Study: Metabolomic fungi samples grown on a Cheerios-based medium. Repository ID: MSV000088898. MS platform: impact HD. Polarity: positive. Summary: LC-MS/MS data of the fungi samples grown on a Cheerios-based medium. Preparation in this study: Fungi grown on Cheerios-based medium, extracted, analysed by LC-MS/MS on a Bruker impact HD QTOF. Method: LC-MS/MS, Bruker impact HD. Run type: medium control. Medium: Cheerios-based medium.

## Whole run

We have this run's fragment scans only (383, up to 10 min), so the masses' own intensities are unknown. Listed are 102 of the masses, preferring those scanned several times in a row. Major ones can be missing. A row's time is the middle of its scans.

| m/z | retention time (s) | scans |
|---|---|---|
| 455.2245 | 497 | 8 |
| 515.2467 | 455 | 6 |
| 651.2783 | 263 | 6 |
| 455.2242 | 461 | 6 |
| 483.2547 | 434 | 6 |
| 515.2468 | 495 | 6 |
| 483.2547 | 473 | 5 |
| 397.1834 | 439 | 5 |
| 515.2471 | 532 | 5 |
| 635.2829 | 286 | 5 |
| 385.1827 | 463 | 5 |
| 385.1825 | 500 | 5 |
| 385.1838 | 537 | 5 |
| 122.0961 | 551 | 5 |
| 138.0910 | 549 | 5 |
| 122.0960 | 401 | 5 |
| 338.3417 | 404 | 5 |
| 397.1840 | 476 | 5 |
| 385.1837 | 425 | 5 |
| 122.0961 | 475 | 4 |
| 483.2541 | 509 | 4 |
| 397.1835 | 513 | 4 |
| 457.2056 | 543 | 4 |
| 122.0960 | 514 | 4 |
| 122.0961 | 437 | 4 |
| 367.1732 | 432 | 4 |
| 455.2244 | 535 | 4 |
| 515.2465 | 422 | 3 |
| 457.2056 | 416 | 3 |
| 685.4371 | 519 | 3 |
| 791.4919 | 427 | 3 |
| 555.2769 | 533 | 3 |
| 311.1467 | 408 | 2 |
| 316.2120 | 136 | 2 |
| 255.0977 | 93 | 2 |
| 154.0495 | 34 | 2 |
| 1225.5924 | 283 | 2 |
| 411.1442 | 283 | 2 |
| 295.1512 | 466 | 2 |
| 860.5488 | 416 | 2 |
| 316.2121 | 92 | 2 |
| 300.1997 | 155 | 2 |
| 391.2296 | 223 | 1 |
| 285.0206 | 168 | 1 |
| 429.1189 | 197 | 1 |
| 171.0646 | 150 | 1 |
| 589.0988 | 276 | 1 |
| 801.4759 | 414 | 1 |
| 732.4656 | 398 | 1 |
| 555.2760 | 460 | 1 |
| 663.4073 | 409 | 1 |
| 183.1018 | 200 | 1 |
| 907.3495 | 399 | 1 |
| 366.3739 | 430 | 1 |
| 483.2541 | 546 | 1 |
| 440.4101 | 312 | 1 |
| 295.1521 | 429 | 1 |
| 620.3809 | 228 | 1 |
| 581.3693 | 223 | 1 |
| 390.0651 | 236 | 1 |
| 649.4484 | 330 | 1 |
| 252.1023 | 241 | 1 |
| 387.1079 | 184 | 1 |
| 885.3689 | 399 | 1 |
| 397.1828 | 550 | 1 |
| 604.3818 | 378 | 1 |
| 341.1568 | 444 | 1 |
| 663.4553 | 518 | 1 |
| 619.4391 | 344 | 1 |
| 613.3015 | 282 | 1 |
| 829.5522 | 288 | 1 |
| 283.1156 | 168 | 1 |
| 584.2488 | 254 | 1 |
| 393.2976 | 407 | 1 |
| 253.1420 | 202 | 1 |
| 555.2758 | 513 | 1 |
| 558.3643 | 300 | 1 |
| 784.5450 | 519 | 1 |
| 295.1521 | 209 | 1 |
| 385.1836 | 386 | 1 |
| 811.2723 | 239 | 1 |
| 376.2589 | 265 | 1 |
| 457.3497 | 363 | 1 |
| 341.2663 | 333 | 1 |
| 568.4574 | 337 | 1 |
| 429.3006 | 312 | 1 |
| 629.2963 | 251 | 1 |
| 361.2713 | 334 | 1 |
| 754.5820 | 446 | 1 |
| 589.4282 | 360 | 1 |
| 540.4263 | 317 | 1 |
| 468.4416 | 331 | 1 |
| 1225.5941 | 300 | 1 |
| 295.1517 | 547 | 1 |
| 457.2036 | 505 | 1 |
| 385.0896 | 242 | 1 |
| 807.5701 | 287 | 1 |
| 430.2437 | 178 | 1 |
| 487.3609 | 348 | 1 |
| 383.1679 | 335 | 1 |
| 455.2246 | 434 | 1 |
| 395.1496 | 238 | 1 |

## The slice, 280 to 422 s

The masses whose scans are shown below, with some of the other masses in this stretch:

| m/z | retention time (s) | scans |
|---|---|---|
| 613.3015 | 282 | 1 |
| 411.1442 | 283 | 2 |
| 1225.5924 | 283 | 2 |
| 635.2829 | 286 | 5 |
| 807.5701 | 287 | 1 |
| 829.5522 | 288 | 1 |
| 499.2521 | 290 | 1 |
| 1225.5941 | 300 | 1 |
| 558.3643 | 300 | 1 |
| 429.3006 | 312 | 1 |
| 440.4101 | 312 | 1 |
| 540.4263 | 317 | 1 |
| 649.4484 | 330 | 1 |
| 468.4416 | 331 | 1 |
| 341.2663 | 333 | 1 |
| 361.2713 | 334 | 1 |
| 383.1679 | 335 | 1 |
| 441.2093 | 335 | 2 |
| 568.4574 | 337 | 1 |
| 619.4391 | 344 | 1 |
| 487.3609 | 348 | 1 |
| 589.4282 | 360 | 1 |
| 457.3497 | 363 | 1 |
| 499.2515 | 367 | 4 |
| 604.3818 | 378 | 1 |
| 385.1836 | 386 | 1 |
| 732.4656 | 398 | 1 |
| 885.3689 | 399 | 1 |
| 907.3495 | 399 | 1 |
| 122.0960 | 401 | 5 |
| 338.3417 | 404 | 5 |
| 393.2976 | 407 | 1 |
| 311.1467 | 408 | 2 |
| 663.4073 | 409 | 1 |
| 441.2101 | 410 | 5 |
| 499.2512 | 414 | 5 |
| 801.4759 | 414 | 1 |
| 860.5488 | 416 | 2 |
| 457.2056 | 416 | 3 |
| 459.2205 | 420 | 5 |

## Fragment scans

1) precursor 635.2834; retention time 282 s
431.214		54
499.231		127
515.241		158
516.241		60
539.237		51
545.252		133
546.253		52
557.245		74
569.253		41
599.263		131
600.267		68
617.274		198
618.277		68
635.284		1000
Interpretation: Best ion formula, uncertain: C34H44NaO10+. A better scan would help confirm this. (p = 0.73).
Annotated peaks:
635.284 = C34H44NaO10+ precursor
617.274 = C34H42NaO9+ (loss of H2O)

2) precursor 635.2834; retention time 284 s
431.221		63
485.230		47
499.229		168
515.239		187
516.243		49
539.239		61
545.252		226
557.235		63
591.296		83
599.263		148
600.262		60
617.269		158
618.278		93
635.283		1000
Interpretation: Best ion formula, uncertain: C34H44NaO10+. (p = 0.57).
Annotated peaks:
635.283 = C34H44NaO10+ precursor
617.269 = C34H42NaO9+ (loss of H2O)
591.296 = C33H44NaO8+ (loss of CO2)
557.235 = C28H38NaO10+ (loss of C6H6)

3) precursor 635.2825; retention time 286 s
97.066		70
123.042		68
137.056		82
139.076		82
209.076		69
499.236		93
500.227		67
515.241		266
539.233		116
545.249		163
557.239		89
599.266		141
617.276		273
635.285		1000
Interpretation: Best ion formula, uncertain: C34H44NaO10+. (p = 0.53).
Annotated peaks:
635.285 = C34H44NaO10+ precursor
557.239 = C30H37O10+ (loss of C4H7Na)
139.076 = C8H11O2+
97.066 = C6H9O+

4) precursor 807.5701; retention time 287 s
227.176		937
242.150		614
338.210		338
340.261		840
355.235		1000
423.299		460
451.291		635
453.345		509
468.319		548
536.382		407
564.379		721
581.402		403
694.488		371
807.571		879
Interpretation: Best ion formula, uncertain: C41H75N8O8+. (p = 0.78). Class: Carboxylic acids and derivatives.
Structure candidates for C41H74N8O8 [M+H]+, most likely first:
CCC(C)C1NC(=O)C(CC(C)C)NC(=O)C(CC(C)C)NC(=O)C(CC(C)C)NC(=O)C(CCC(N)=O)NC(=O)C(CC(C)C)NC(=O)C(C(C)CC)NC1=O (in silico) 11%
none of these 89%
Annotated peaks:
807.571 = C41H75N8O8+ precursor
564.379 = C29H50N5O6+
536.382 = C28H50N5O5+
451.291 = C23H39N4O5+
242.150 = C11H20N3O3+
227.176 = C12H23N2O2+

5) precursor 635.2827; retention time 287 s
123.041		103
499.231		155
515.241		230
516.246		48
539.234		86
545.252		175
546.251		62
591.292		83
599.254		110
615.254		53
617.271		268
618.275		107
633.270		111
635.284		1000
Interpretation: Best ion formula, uncertain: C34H44NaO10+. (p = 0.76).
Annotated peaks:
635.284 = C34H44NaO10+ precursor
617.271 = C34H42NaO9+ (loss of H2O)
591.292 = C33H44NaO8+ (loss of CO2)

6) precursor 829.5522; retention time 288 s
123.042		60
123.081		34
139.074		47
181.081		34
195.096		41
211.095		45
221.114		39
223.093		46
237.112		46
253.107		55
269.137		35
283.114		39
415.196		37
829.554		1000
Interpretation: Best ion formula, uncertain: C41H74N8NaO8+. This ion alone may not settle the call. (p = 0.75)

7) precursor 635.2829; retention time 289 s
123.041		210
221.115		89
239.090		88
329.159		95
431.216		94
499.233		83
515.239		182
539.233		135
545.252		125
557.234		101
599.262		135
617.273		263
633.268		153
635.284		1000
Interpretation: Best ion formula, uncertain: C34H44NaO10+. A better scan would help confirm this. (p = 0.74).
Annotated peaks:
635.284 = C34H44NaO10+ precursor
617.273 = C34H42NaO9+ (loss of H2O)
557.234 = C28H38NaO10+ (loss of C6H6)
431.216 = C26H32NaO4+
221.115 = C11H18NaO3+

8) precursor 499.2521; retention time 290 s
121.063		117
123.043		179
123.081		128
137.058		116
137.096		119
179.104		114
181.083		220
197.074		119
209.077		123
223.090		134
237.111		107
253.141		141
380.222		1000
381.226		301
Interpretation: No formula scored well. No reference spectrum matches.

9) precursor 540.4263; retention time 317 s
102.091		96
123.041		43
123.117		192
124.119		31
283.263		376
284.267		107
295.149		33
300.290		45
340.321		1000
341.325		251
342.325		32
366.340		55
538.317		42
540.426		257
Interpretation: Likely formula C31H57NO6 ([M+H]+, ion C31H58NO6+). (p = 0.79). Class: Fatty Acyls.
Structure candidates for C31H57NO6 [M+H]+, most likely first:
CCCCCCCCCCCCCCCC(=O)OCCN1C(C)(C)CC(OC(=O)CCC(=O)O)CC1(C)C (in silico) 23%
none of these 77%
Annotated peaks:
540.426 = C31H58NO6+ precursor
340.321 = C21H42NO2+
300.290 = C18H38NO2+
283.263 = C18H35O2+
123.117 = C9H15+
102.091 = C5H12NO+

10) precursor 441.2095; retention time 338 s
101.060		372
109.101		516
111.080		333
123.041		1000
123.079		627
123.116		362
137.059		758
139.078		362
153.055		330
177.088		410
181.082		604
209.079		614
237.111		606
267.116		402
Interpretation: Best ion formula, uncertain: C20H34NaO9+. A better scan would help confirm this. (p = 0.72).
Annotated peaks:
177.088 = C9H14NaO2+
153.055 = C8H9O3+
123.116 = C9H15+
111.080 = C7H11O+
109.101 = C8H13+
101.060 = C5H9O2+

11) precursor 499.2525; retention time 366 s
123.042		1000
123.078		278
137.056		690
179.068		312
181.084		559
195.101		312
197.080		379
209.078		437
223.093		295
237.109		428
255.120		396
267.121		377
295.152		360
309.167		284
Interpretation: No formula scored well. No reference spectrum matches.

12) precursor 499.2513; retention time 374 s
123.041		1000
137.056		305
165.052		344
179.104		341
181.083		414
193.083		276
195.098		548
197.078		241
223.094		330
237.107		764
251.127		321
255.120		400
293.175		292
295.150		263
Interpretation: Tentative formulas, best first: C23H40NaO10+, score 0.15. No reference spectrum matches.

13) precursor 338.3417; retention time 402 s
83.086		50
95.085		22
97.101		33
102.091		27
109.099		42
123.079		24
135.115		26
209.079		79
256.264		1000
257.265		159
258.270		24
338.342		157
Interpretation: [M+H]+ of C22H43NO; probably N-cyclohexylhexadecanamide, CCCCCCCCCCCCCCCC(=O)NC1CCCCC1 or a near isomer. (p = 0.72). Class: Fatty Acyls.
Annotated peaks:
338.342 = C22H44NO+ precursor
256.264 = C16H34NO+ (loss of C6H10)
83.086 = C6H11+

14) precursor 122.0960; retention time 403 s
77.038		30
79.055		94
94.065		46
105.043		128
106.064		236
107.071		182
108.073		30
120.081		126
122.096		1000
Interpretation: Likely formula C8H11N ([M+H]+, ion C8H12N+). (p = 0.89).
Structure candidates for C8H11N [M+H]+, most likely first:
2,4,6-Trimethylpyridine, Cc1cc(C)nc(C)c1 21%
3,5-Xylidine, Cc1cc(C)cc(N)c1 4%
2,3-Xylidine, Cc1cccc(N)c1C 3%
2,4-Dimethylaniline, Cc1ccc(N)c(C)c1 3%
none of these 69%
Annotated peaks:
122.096 = C8H12N+ precursor
106.064 = C7H8N+ (loss of CH4)
94.065 = C6H8N+ (loss of C2H4)
79.055 = C6H7+ (loss of C2H5N)
77.038 = C6H5+ (loss of C2H7N)

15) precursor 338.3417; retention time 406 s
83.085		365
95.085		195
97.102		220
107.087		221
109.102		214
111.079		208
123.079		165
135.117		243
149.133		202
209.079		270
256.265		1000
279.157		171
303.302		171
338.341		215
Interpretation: Tentatively the lipid FA 22:1 amide (C22H43NO, [M+H]+). (p = 0.65).
Annotated peaks:
338.341 = C22H44NO+ precursor
303.302 = C22H39+ (loss of H2O + NH3)
256.265 = C16H34NO+ (loss of C6H10)
149.133 = C11H17+
135.117 = C10H15+
111.079 = C7H11O+
109.102 = C8H13+
97.102 = C7H13+
95.085 = C7H11+
83.085 = C6H11+

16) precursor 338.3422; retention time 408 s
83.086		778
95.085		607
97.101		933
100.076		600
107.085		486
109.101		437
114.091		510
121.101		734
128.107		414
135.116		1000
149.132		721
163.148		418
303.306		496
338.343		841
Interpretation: Likely formula C22H43NO ([M+H]+, ion C22H44NO+). (p = 0.97). Class: Fatty Acyls.
Annotated peaks:
338.343 = C22H44NO+ precursor
303.306 = C22H39+ (loss of H2O + NH3)
163.148 = C12H19+
149.132 = C11H17+
135.116 = C10H15+
128.107 = C7H14NO+
121.101 = C9H13+
114.091 = C6H12NO+
109.101 = C8H13+
107.085 = C8H11+
100.076 = C5H10NO+
97.101 = C7H13+
95.085 = C7H11+
83.086 = C6H11+

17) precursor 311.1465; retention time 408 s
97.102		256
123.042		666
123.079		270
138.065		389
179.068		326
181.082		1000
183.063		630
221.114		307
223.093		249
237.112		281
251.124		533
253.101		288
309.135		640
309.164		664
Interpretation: Likely formula C14H24O6 ([M+Na]+, ion C14H24NaO6+). A better scan would help confirm this. (p = 0.75).
Annotated peaks:
251.124 = C12H20NaO4+ (loss of C2H4O2)
223.093 = C10H16NaO4+ (loss of C4H8O2)
221.114 = C11H18NaO3+ (loss of C3H6O3)
183.063 = C7H12NaO4+
179.068 = C8H12NaO3+
97.102 = C7H13+

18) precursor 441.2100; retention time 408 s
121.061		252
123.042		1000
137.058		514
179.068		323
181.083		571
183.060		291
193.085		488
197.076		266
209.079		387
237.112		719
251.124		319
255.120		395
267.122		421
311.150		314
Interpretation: Likely formula C20H34O9 ([M+Na]+, ion C20H34NaO9+). A better scan would help confirm this. (p = 0.78).
Annotated peaks:
311.150 = C16H23O6+
267.122 = C14H19O5+
251.124 = C12H20NaO4+
193.085 = C11H13O3+
179.068 = C8H12NaO3+

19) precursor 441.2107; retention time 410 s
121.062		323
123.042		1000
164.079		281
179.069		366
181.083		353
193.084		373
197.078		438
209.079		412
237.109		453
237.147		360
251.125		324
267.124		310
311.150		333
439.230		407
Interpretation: Likely formula C20H34O9 ([M+Na]+, ion C20H34NaO9+). A better scan would help confirm this. (p = 0.80).
Annotated peaks:
311.150 = C16H23O6+
267.124 = C14H19O5+
193.084 = C9H14NaO3+
179.069 = C10H11O3+

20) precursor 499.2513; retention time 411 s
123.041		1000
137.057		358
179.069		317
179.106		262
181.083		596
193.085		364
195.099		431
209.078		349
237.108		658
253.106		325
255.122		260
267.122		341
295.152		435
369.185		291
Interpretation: Tentative formulas, best first: C23H40NaO10+, score 0.12. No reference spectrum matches.

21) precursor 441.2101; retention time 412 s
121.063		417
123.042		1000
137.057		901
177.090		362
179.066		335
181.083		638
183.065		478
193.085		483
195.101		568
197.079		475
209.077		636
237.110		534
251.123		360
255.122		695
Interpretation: Likely formula C20H34O9 ([M+Na]+, ion C20H34NaO9+). A better scan would help confirm this. (p = 0.81).
Annotated peaks:
251.123 = C12H20NaO4+
193.085 = C11H13O3+
183.065 = C9H11O4+
179.066 = C8H12NaO3+
177.090 = C11H13O2+

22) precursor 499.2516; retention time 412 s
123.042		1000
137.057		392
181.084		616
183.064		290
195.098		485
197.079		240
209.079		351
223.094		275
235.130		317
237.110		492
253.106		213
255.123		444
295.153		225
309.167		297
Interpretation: Tentative formulas, best first: C23H40NaO10+, score 0.15. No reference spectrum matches.

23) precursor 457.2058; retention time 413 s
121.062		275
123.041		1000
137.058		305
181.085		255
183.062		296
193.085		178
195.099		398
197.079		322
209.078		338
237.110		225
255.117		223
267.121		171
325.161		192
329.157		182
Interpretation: Likely formula C20H34O10 ([M+Na]+, ion C20H34NaO10+). A better scan would help confirm this. (p = 0.80).
Annotated peaks:
325.161 = C15H26NaO6+
183.062 = C7H12NaO4+

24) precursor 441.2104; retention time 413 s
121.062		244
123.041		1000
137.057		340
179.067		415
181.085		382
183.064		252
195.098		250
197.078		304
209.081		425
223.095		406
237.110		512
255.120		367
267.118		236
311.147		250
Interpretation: Likely formula C20H34O9 ([M+Na]+, ion C20H34NaO9+). A better scan would help confirm this. (p = 0.80).
Annotated peaks:
267.118 = C12H20NaO5+
183.064 = C9H11O4+
179.067 = C8H12NaO3+

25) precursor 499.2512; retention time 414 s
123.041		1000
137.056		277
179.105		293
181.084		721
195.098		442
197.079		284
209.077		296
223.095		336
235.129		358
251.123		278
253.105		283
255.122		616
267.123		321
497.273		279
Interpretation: Tentative formulas, best first: C23H40NaO10+, score 0.13. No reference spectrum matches.

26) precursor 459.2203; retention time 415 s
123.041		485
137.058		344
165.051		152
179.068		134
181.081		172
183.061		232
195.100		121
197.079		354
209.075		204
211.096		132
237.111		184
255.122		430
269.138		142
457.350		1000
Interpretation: Likely magnesium adduct ion: MgC16H38N3O8Cl+. (p = 0.85)

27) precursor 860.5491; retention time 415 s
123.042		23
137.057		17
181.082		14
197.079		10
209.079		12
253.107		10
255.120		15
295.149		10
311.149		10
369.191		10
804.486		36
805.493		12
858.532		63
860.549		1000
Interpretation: Neutral losses: C4H8 to 804.486. No formula scored well. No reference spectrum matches.

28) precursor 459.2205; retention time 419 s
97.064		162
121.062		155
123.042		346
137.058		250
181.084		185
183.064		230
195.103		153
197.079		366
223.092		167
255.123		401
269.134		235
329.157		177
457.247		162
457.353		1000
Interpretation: Likely magnesium adduct ion: MgC16H38N3O8Cl+. (p = 0.85)

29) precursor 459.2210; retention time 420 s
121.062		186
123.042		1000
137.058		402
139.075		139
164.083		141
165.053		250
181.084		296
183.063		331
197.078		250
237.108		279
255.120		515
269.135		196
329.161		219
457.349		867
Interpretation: Likely magnesium adduct ion: MgC16H38N3O8Cl+. (p = 0.85)

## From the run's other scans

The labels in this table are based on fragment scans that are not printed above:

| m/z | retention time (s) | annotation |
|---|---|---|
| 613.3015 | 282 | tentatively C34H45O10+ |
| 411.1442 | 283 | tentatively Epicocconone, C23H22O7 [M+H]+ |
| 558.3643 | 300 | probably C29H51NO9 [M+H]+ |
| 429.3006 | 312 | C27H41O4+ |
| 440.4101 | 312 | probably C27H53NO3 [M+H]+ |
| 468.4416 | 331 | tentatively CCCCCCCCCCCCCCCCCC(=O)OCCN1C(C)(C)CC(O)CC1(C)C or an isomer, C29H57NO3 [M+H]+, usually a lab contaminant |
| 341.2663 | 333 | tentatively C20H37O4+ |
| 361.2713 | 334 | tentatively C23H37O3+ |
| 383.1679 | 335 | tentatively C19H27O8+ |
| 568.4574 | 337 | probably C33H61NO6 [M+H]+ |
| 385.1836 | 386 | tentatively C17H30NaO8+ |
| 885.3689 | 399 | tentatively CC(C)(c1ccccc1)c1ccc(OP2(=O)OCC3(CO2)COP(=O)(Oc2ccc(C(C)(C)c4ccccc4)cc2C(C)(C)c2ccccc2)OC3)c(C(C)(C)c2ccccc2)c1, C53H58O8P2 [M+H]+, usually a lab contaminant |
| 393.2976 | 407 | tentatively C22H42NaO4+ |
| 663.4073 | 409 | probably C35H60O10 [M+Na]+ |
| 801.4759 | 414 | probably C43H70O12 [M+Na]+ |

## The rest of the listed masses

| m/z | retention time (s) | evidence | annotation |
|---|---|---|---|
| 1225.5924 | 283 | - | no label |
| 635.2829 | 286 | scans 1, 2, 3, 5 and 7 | tentatively C34H44NaO10+ |
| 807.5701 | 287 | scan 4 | tentatively C41H75N8O8+ |
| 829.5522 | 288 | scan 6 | tentatively C41H74N8NaO8+ |
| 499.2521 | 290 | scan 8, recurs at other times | no label (perhaps background, or a peak's tail) |
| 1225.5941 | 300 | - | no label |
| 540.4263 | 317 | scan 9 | probably C31H57NO6 [M+H]+ |
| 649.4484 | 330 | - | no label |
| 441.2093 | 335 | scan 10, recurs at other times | tentatively C20H34NaO9+ (perhaps background, or a peak's tail) |
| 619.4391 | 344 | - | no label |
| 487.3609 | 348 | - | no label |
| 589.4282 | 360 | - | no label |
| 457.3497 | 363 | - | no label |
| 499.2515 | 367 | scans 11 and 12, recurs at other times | no label (perhaps background, or a peak's tail) |
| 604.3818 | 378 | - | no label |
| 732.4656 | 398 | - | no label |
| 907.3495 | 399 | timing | probably [M+Na]+ of the molecule that gives 885.3689 (C53H58O8P2), usually a lab contaminant |
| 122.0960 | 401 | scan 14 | probably C8H11N [M+H]+ |
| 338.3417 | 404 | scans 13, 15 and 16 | likely N-cyclohexylhexadecanamide or an isomer, C22H43NO [M+H]+, usually a lab contaminant |
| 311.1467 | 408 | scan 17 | probably C14H24O6 [M+Na]+ |
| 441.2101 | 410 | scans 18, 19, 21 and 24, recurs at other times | probably C20H34O9 [M+Na]+ (perhaps background, or a peak's tail) |
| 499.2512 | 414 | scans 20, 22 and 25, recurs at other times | no label (perhaps background, or a peak's tail) |
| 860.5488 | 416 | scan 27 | no label |
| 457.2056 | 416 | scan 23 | probably C20H34O10 [M+Na]+ |
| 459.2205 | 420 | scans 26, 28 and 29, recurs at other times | probably a magnesium adduct ion (perhaps background, or a peak's tail) |

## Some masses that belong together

- At 399 s, 2 masses probably come from one molecule, tentatively CC(C)(c1ccccc1)c1ccc(OP2(=O)OCC3(CO2)COP(=O)(Oc2ccc(C(C)(C)c4ccccc4)cc2C(C)(C)c2ccccc2)OC3)c(C(C)(C)c2ccccc2)c1 (C53H58O8P2), usually a lab contaminant: 885.3689 [M+H]+ and 907.3495 [M+Na]+.